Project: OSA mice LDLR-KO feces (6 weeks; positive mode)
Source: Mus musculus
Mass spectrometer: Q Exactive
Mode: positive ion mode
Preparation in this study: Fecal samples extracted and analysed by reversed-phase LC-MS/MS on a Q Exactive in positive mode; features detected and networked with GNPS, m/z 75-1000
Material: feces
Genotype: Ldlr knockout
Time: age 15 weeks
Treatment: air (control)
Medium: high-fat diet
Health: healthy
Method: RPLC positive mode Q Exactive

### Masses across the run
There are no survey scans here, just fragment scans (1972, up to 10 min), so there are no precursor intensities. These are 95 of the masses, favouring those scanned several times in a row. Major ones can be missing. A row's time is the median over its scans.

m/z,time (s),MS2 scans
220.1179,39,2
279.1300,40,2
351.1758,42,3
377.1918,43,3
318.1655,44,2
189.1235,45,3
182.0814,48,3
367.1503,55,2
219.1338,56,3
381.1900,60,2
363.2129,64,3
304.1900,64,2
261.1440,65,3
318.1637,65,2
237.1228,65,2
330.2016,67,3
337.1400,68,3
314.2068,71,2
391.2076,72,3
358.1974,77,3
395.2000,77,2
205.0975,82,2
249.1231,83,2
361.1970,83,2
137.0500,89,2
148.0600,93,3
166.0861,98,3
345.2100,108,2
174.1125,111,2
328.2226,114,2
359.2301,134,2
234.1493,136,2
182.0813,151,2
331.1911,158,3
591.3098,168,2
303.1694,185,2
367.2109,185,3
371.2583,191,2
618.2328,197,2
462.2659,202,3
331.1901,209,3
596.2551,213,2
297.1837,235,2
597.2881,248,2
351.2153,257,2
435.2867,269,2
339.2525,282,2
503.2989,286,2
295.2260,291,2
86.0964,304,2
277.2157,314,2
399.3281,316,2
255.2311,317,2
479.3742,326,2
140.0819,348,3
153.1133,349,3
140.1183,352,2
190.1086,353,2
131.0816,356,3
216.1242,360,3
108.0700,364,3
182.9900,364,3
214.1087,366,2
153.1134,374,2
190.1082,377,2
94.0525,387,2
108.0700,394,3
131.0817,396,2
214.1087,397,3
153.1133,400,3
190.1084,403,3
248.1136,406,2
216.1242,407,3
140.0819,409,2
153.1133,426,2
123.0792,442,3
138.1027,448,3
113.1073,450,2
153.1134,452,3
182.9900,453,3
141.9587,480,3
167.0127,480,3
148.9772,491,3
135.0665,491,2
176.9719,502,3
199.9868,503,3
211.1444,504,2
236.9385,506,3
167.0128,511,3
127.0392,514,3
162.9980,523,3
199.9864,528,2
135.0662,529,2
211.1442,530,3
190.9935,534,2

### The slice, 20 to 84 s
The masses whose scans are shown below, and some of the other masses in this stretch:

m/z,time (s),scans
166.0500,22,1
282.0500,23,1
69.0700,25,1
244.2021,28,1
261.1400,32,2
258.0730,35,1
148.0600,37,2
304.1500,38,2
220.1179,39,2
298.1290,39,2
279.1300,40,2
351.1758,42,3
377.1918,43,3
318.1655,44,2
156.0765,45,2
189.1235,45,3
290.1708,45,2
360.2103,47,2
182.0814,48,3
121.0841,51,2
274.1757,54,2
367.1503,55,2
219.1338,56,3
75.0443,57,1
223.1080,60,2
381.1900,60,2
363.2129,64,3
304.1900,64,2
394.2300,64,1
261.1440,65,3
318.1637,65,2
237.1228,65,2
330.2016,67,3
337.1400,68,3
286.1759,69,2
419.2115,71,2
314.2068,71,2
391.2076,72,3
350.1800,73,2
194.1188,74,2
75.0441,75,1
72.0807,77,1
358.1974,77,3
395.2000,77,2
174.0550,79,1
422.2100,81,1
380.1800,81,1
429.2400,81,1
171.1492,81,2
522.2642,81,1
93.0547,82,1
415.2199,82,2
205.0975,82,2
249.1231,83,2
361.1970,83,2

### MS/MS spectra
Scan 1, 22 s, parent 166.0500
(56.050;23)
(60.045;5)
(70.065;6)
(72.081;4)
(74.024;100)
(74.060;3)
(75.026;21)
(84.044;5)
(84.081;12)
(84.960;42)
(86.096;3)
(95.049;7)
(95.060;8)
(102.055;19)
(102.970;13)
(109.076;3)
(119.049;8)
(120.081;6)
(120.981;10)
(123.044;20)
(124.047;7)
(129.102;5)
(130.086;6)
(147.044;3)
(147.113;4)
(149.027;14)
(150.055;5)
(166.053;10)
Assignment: Ion formula probably C8H8NO3+. The call may need more than this one scan.

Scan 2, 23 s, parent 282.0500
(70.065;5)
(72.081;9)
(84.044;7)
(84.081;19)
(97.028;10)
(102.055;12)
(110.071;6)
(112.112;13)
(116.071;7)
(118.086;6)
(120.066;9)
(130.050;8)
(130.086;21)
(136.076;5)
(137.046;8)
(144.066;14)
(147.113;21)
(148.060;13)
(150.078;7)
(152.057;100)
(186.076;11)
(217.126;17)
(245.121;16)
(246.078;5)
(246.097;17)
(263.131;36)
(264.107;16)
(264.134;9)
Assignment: Fragments with one fitting formula: 144.066 C6H10NO3+, 130.050 C5H8NO3+, 120.066 C4H10NO3+, 118.086 C5H12NO2+, 116.071 C5H10NO2+, 102.055 C4H8NO2+, 84.044 C4H6NO+, 72.081 C4H10N+, 70.065 C4H8N+.

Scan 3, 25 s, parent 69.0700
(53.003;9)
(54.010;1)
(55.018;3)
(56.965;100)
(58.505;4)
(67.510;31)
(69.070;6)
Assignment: The ion is C5H9+. This ion alone may not settle the call. Much of the strong signal is not assigned to this ion.

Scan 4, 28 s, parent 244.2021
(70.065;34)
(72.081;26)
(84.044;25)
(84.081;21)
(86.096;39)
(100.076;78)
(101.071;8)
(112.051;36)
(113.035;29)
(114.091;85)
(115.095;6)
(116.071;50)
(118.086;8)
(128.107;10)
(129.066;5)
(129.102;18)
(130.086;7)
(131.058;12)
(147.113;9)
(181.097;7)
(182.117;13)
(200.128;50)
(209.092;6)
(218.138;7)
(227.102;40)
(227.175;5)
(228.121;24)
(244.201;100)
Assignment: The ion is C12H26N3O2+. A better scan would help confirm this. Confidence 0.91.
Annotated peaks: 244.201: precursor | 227.175: C12H23N2O2+ (loss of NH3) | 147.113: C6H15N2O2+ (loss of C6H11N) | 130.086: C6H12NO2+ (loss of C6H14N2) | 129.102: C6H13N2O+ (loss of C6H13NO) | 129.066: C5H9N2O2+ (loss of C7H17N) | 128.107: C7H14NO+ (loss of C5H12N2O) | 118.086: C5H12NO2+ (loss of C7H14N2) | 116.071: C5H10NO2+ (loss of C7H16N2) | 114.091: C6H12NO+ (loss of C6H14N2O) | 113.035: C4H5N2O2+ | 112.051: C4H6N3O+ | 101.071: C4H9N2O+ (loss of C8H17NO) | 100.076: C5H10NO+ (loss of C7H16N2O) | 86.096: C5H12N+ (loss of C7H14N2O2) | 84.081: C5H10N+ (loss of C7H16N2O2) | 84.044: C4H6NO+ (loss of C8H20N2O) | 72.081: C4H10N+ (loss of C8H16N2O2) | 70.065: C4H8N+ (loss of C8H18N2O2)

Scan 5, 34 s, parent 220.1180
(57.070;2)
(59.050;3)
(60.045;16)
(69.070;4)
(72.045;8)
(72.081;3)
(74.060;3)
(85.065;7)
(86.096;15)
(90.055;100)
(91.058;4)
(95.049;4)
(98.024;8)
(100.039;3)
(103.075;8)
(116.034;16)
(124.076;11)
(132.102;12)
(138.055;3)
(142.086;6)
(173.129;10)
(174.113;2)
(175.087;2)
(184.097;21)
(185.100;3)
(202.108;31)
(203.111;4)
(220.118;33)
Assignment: C9H17NO5, seen as [M+H]+. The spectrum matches pantothenic acid, CC(C)(CO)C(O)C(=O)NCCC(=O)O (MSI level 2). Compound class: Organooxygen compounds.
Annotated peaks: 220.118: precursor | 202.108: C9H16NO4+ (loss of H2O) | 184.097: C9H14NO3+ (loss of 2 H2O) | 174.113: C8H16NO3+ (loss of CH2O2) | 142.086: C7H12NO2+ (loss of C2H6O3) | 124.076: C7H10NO+ | 116.034: C4H6NO3+ (loss of C5H12O2) | 103.075: C5H11O2+ (loss of C4H7NO3) | 100.039: C4H6NO2+ (loss of C5H12O3) | 98.024: C4H4NO2+ | 95.049: C6H7O+ | 90.055: C3H8NO2+ (loss of C6H10O3) | 86.096: C5H12N+ (loss of C4H6O5) | 85.065: C5H9O+ (loss of C4H9NO4) | 72.045: C3H6NO+ (loss of C6H12O4) | 69.070: C5H9+ (loss of C4H9NO5) | 59.050: C3H7O+ (loss of C6H11NO4) | 57.070: C4H9+ (loss of C5H9NO5)

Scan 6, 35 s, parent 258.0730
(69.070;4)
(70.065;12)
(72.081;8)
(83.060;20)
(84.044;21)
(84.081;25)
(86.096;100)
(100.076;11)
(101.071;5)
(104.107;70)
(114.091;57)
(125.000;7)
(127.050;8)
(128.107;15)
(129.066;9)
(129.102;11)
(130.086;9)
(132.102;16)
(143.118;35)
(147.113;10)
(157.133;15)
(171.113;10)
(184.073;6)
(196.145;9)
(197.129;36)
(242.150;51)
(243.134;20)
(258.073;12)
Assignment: Comes out with scan 5, and the two masses fit one molecule, C9H17NO5, as [M+H]+ there and [M+K]+ here. Without that clue: Fragments with one fitting formula: 129.066 C5H9N2O2+, 104.107 C5H14NO+, 86.096 C5H12N+, 84.081 C5H10N+, 84.044 C4H6NO+, 83.060 C4H7N2+, 72.081 C4H10N+, 70.065 C4H8N+. Possible markers: 104.107 (choline), 84.081 (lysine or pipecolate immonium), 84.044 (glutamate or glutamine fragment). Tentative formulas, best first: C7H17NO7P+, score 0.08.

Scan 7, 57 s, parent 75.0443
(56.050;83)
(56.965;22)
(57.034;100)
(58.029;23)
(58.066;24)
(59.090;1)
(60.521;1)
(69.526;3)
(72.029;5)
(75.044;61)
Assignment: Ion C3H7O2+, likely [M+H]+ of C3H6O2; structure open.

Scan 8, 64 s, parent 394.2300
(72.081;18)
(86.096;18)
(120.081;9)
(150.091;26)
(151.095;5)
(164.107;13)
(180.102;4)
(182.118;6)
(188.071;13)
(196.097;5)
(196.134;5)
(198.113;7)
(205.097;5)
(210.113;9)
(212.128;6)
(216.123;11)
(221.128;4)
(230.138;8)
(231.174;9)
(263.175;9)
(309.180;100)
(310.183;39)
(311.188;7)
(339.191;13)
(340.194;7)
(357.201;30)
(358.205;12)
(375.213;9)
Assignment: Fragments with one fitting formula: 120.081 C8H10N+, 86.096 C5H12N+, 72.081 C4H10N+. Possible markers: 86.096 (leucine or isoleucine immonium).

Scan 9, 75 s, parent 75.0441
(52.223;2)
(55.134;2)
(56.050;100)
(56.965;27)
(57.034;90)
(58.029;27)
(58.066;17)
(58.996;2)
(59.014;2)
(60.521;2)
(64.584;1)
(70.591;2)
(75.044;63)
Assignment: Ion C3H7O2+, likely [M+H]+ of C3H6O2; structure open.

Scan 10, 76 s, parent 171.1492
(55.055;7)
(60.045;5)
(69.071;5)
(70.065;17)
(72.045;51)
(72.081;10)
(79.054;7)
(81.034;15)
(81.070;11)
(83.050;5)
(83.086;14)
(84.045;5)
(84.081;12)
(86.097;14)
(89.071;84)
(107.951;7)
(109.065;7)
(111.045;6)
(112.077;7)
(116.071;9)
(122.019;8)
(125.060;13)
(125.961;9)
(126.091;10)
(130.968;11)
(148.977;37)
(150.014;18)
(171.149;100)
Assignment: Tentatively 3-Cyclohexyl-1,1-dimethylurea, CN(C)C(=O)NC1CCCCC1 (C9H18N2O, [M+H]+). Confidence 0.57.
Candidates for C9H18N2O [M+H]+, with the chance of each: 3-Cyclohexyl-1,1-dimethylurea, CN(C)C(=O)NC1CCCCC1, p=0.57 | something else, p=0.43
Annotated peaks: 171.149: precursor | 126.091: C7H12NO+ (loss of C2H7N) | 89.071: C3H9N2O+ (loss of C6H10) | 86.097: C5H12N+ (loss of C4H7NO) | 84.081: C5H10N+ (loss of C4H9NO) | 84.045: C4H6NO+ (loss of C5H13N) | 83.086: C6H11+ (loss of C3H8N2O) | 83.050: C5H7O+ (loss of C4H12N2) | 81.070: C6H9+ (loss of C3H10N2O) | 81.034: C5H5O+ | 79.054: C6H7+ | 72.081: C4H10N+ (loss of C5H9NO) | 72.045: C3H6NO+ (loss of C6H13N) | 70.065: C4H8N+ (loss of C5H11NO) | 69.071: C5H9+ (loss of C4H10N2O) | 60.045: C2H6NO+ (loss of C7H13N) | 55.055: C4H7+ (loss of C5H12N2O)

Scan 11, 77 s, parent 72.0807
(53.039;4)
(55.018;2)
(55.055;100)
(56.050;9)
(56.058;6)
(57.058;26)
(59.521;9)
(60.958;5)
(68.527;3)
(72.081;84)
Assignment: Ion C4H10N+, likely [M+H]+ of C4H9N; structure open. A better scan would help confirm this. Confidence 0.85.
Candidates, with the chance of each: Pyrrolidine, C1CCNC1 as [M+H]+, p=0.38 | 1-amino-2-methylpropan-2-ol, CC(C)(O)CN as [M+H-H2O]+, p=0.05 | something else, p=0.57
Annotated peaks: 72.081: precursor | 56.050: C3H6N+ (loss of CH4) | 55.055: C4H7+ (loss of NH3)

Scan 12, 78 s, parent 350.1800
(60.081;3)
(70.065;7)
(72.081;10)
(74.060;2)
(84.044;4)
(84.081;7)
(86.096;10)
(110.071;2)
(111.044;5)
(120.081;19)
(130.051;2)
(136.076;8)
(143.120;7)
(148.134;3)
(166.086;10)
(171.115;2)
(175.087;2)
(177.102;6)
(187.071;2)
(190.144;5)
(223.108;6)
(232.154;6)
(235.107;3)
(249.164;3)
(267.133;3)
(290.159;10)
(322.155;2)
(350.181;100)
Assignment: Ion formula probably C15H28NO8+. Confidence 0.81.
Annotated peaks: 350.181: precursor | 290.159: C13H24NO6+ (loss of C2H4O2) | 232.154: C11H22NO4+ (loss of C4H6O4) | 190.144: C9H20NO3+ (loss of C6H8O5) | 166.086: C9H12NO2+ | 148.134: C7H18NO2+ | 136.076: C8H10NO+ | 120.081: C8H10N+ | 111.044: C6H7O2+ | 86.096: C5H12N+ | 84.081: C5H10N+ | 84.044: C4H6NO+ | 74.060: C3H8NO+ | 72.081: C4H10N+ | 70.065: C4H8N+ | 60.081: C3H10N+

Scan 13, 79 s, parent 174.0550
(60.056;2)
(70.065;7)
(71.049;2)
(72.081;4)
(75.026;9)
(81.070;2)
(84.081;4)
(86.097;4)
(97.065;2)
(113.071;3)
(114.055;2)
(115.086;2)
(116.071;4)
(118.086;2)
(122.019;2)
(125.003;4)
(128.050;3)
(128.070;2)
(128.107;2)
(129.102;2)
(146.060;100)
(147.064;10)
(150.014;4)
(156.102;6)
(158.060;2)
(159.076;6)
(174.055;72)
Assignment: Ion C10H8NO2+, likely [M+H]+ of C10H7NO2; structure open. A better scan would help confirm this. Confidence 0.84.
Annotated peaks: 174.055: precursor | 146.060: C9H8NO+ (loss of CO)

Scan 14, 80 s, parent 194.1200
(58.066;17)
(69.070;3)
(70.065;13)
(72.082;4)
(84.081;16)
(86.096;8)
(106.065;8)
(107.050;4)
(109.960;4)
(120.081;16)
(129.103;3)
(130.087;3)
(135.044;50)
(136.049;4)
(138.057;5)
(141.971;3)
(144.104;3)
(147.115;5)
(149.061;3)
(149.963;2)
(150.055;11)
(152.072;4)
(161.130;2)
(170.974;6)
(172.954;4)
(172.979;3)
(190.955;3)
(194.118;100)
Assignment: Fragments with one fitting formula: 107.050 C7H7O+, 86.096 C5H12N+, 72.082 C4H10N+, 69.070 C5H9+, 58.066 C3H8N+. Possible markers: 86.096 (leucine or isoleucine immonium).

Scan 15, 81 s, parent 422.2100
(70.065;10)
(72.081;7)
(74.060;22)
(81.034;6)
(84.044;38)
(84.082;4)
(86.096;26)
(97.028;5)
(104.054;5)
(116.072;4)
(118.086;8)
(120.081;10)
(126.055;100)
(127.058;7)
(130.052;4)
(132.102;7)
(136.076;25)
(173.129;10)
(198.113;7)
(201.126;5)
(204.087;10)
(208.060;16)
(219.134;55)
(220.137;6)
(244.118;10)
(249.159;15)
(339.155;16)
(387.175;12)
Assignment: Fragments with one fitting formula: 120.081 C8H10N+, 118.086 C5H12NO2+, 86.096 C5H12N+, 84.044 C4H6NO+, 74.060 C3H8NO+, 72.081 C4H10N+, 70.065 C4H8N+. Possible markers: 86.096 (leucine or isoleucine immonium), 84.044 (glutamate or glutamine fragment). Tentative formulas, best first: C21H32N3O4S+, score 0.19.

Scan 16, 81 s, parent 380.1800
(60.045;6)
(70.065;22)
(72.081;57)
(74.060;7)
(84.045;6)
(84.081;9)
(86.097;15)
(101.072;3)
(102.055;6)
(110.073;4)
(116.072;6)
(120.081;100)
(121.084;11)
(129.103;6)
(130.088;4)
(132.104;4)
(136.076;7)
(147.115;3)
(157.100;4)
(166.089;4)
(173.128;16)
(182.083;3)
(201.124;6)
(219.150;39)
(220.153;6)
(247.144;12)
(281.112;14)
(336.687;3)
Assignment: [M+H]+ of C18H25N3O6; a weak lead is Val-Phe-Asp, CC(C)C(N)C(=O)NC(Cc1ccccc1)C(=O)NC(CC(=O)O)C(=O)O or something close to it. Confidence 0.60. Likely class: Polypeptides.
Annotated peaks: 281.112: C13H17N2O5+ (loss of C5H9NO) | 247.144: C14H19N2O2+ (loss of C4H7NO4) | 219.150: C13H19N2O+ (loss of C5H7NO5) | 201.124: C9H17N2O3+ (loss of C9H9NO3) | 173.128: C8H17N2O2+ | 136.076: C8H10NO+ | 129.103: C6H13N2O+ | 120.081: C8H10N+ | 102.055: C4H8NO2+ | 86.097: C5H12N+ | 84.081: C5H10N+ | 84.045: C4H6NO+ | 74.060: C3H8NO+ | 72.081: C4H10N+ | 70.065: C4H8N+ | 60.045: C2H6NO+

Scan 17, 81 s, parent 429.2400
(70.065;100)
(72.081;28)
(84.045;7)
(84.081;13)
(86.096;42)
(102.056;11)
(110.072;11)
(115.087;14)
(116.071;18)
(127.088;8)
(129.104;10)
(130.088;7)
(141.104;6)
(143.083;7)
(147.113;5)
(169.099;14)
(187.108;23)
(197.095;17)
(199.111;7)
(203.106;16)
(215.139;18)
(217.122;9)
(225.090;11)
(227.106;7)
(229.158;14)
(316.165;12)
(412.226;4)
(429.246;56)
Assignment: Fragments with one fitting formula: 116.071 C5H10NO2+, 115.087 C5H11N2O+, 102.056 C4H8NO2+, 86.096 C5H12N+, 84.081 C5H10N+, 84.045 C4H6NO+, 72.081 C4H10N+, 70.065 C4H8N+. Possible markers: 86.096 (leucine or isoleucine immonium), 70.065 (proline immonium). Tentative formulas, best first: C24H33N2O5+, score 0.13.

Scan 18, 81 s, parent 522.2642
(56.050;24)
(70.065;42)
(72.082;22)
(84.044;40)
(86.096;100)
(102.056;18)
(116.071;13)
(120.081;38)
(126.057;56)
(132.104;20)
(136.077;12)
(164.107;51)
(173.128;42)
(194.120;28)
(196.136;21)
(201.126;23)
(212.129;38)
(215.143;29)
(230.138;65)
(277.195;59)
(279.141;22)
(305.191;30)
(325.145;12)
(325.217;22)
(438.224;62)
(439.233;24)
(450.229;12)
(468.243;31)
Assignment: Fragments with one fitting formula: 120.081 C8H10N+, 116.071 C5H10NO2+, 102.056 C4H8NO2+, 86.096 C5H12N+, 84.044 C4H6NO+, 72.082 C4H10N+, 70.065 C4H8N+, 56.050 C3H6N+. Possible markers: 120.081 (phenylalanine immonium), 86.096 (leucine or isoleucine immonium), 84.044 (glutamate or glutamine fragment).

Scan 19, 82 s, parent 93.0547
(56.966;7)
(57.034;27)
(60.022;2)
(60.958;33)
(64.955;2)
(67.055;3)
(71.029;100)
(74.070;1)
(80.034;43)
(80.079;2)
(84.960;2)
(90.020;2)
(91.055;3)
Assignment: The ion is C3H9O3+. Much of the strong signal is not assigned to this ion.

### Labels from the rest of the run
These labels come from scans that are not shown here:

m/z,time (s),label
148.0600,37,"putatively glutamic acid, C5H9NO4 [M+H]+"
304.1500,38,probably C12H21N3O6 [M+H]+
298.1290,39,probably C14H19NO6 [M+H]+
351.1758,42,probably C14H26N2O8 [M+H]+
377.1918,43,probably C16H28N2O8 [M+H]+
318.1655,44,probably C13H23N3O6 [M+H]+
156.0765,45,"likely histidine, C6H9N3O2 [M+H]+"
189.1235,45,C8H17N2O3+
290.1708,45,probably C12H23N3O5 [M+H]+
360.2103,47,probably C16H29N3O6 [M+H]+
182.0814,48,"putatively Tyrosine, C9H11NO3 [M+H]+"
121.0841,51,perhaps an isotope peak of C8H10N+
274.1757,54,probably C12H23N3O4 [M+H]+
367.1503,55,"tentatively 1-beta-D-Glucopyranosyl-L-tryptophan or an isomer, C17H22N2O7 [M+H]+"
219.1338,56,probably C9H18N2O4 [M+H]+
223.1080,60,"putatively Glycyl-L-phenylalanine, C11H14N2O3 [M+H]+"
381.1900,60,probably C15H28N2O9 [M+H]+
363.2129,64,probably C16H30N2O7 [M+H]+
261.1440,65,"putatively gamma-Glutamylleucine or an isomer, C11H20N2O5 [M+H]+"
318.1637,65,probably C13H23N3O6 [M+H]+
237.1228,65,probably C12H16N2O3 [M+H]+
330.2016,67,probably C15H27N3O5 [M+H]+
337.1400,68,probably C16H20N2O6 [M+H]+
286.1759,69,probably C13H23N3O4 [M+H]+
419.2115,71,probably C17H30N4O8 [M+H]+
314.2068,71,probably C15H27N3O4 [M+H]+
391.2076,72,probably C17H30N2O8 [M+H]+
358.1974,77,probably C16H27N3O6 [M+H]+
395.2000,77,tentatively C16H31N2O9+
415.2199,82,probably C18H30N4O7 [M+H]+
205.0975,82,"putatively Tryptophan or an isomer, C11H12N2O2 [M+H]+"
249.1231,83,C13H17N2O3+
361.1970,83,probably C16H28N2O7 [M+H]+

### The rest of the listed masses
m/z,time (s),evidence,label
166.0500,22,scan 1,tentatively C8H8NO3+
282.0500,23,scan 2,unknown
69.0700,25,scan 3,probably C5H9+ (the spectrum may be mixed)
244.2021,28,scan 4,probably C12H26N3O2+
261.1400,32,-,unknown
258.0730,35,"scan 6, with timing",probably [M+K]+ of the molecule that gives 220.1179 (putatively pantothenic acid)
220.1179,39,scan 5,"putatively pantothenic acid, C9H17NO5 [M+H]+"
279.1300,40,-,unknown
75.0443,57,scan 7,probably C3H6O2 [M+H]+
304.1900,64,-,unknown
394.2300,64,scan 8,unknown
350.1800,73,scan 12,tentatively C15H28NO8+
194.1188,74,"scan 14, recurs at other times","unknown (perhaps background, or a peak's tail)"
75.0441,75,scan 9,probably C3H6O2 [M+H]+
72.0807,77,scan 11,probably C4H9N [M+H]+
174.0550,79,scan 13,probably C10H7NO2 [M+H]+
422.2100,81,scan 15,unknown
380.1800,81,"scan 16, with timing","tentatively Val-Phe-Asp or an isomer, C18H25N3O6 [M+H]+, though it may just be [M+Na]+ of the molecule that gives 358.1974 (C16H27N3O6)"
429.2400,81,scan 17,unknown
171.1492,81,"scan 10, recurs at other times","tentatively 3-Cyclohexyl-1,1-dimethylurea, C9H18N2O [M+H]+ (perhaps background, or a peak's tail)"
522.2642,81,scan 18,unknown
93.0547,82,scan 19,probably C3H9O3+ (the spectrum may be mixed)

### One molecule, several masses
- At 39 s, 2 masses probably come from one molecule, putatively pantothenic acid (C9H17NO5): 220.1179 [M+H]+ and 258.0730 [M+K]+.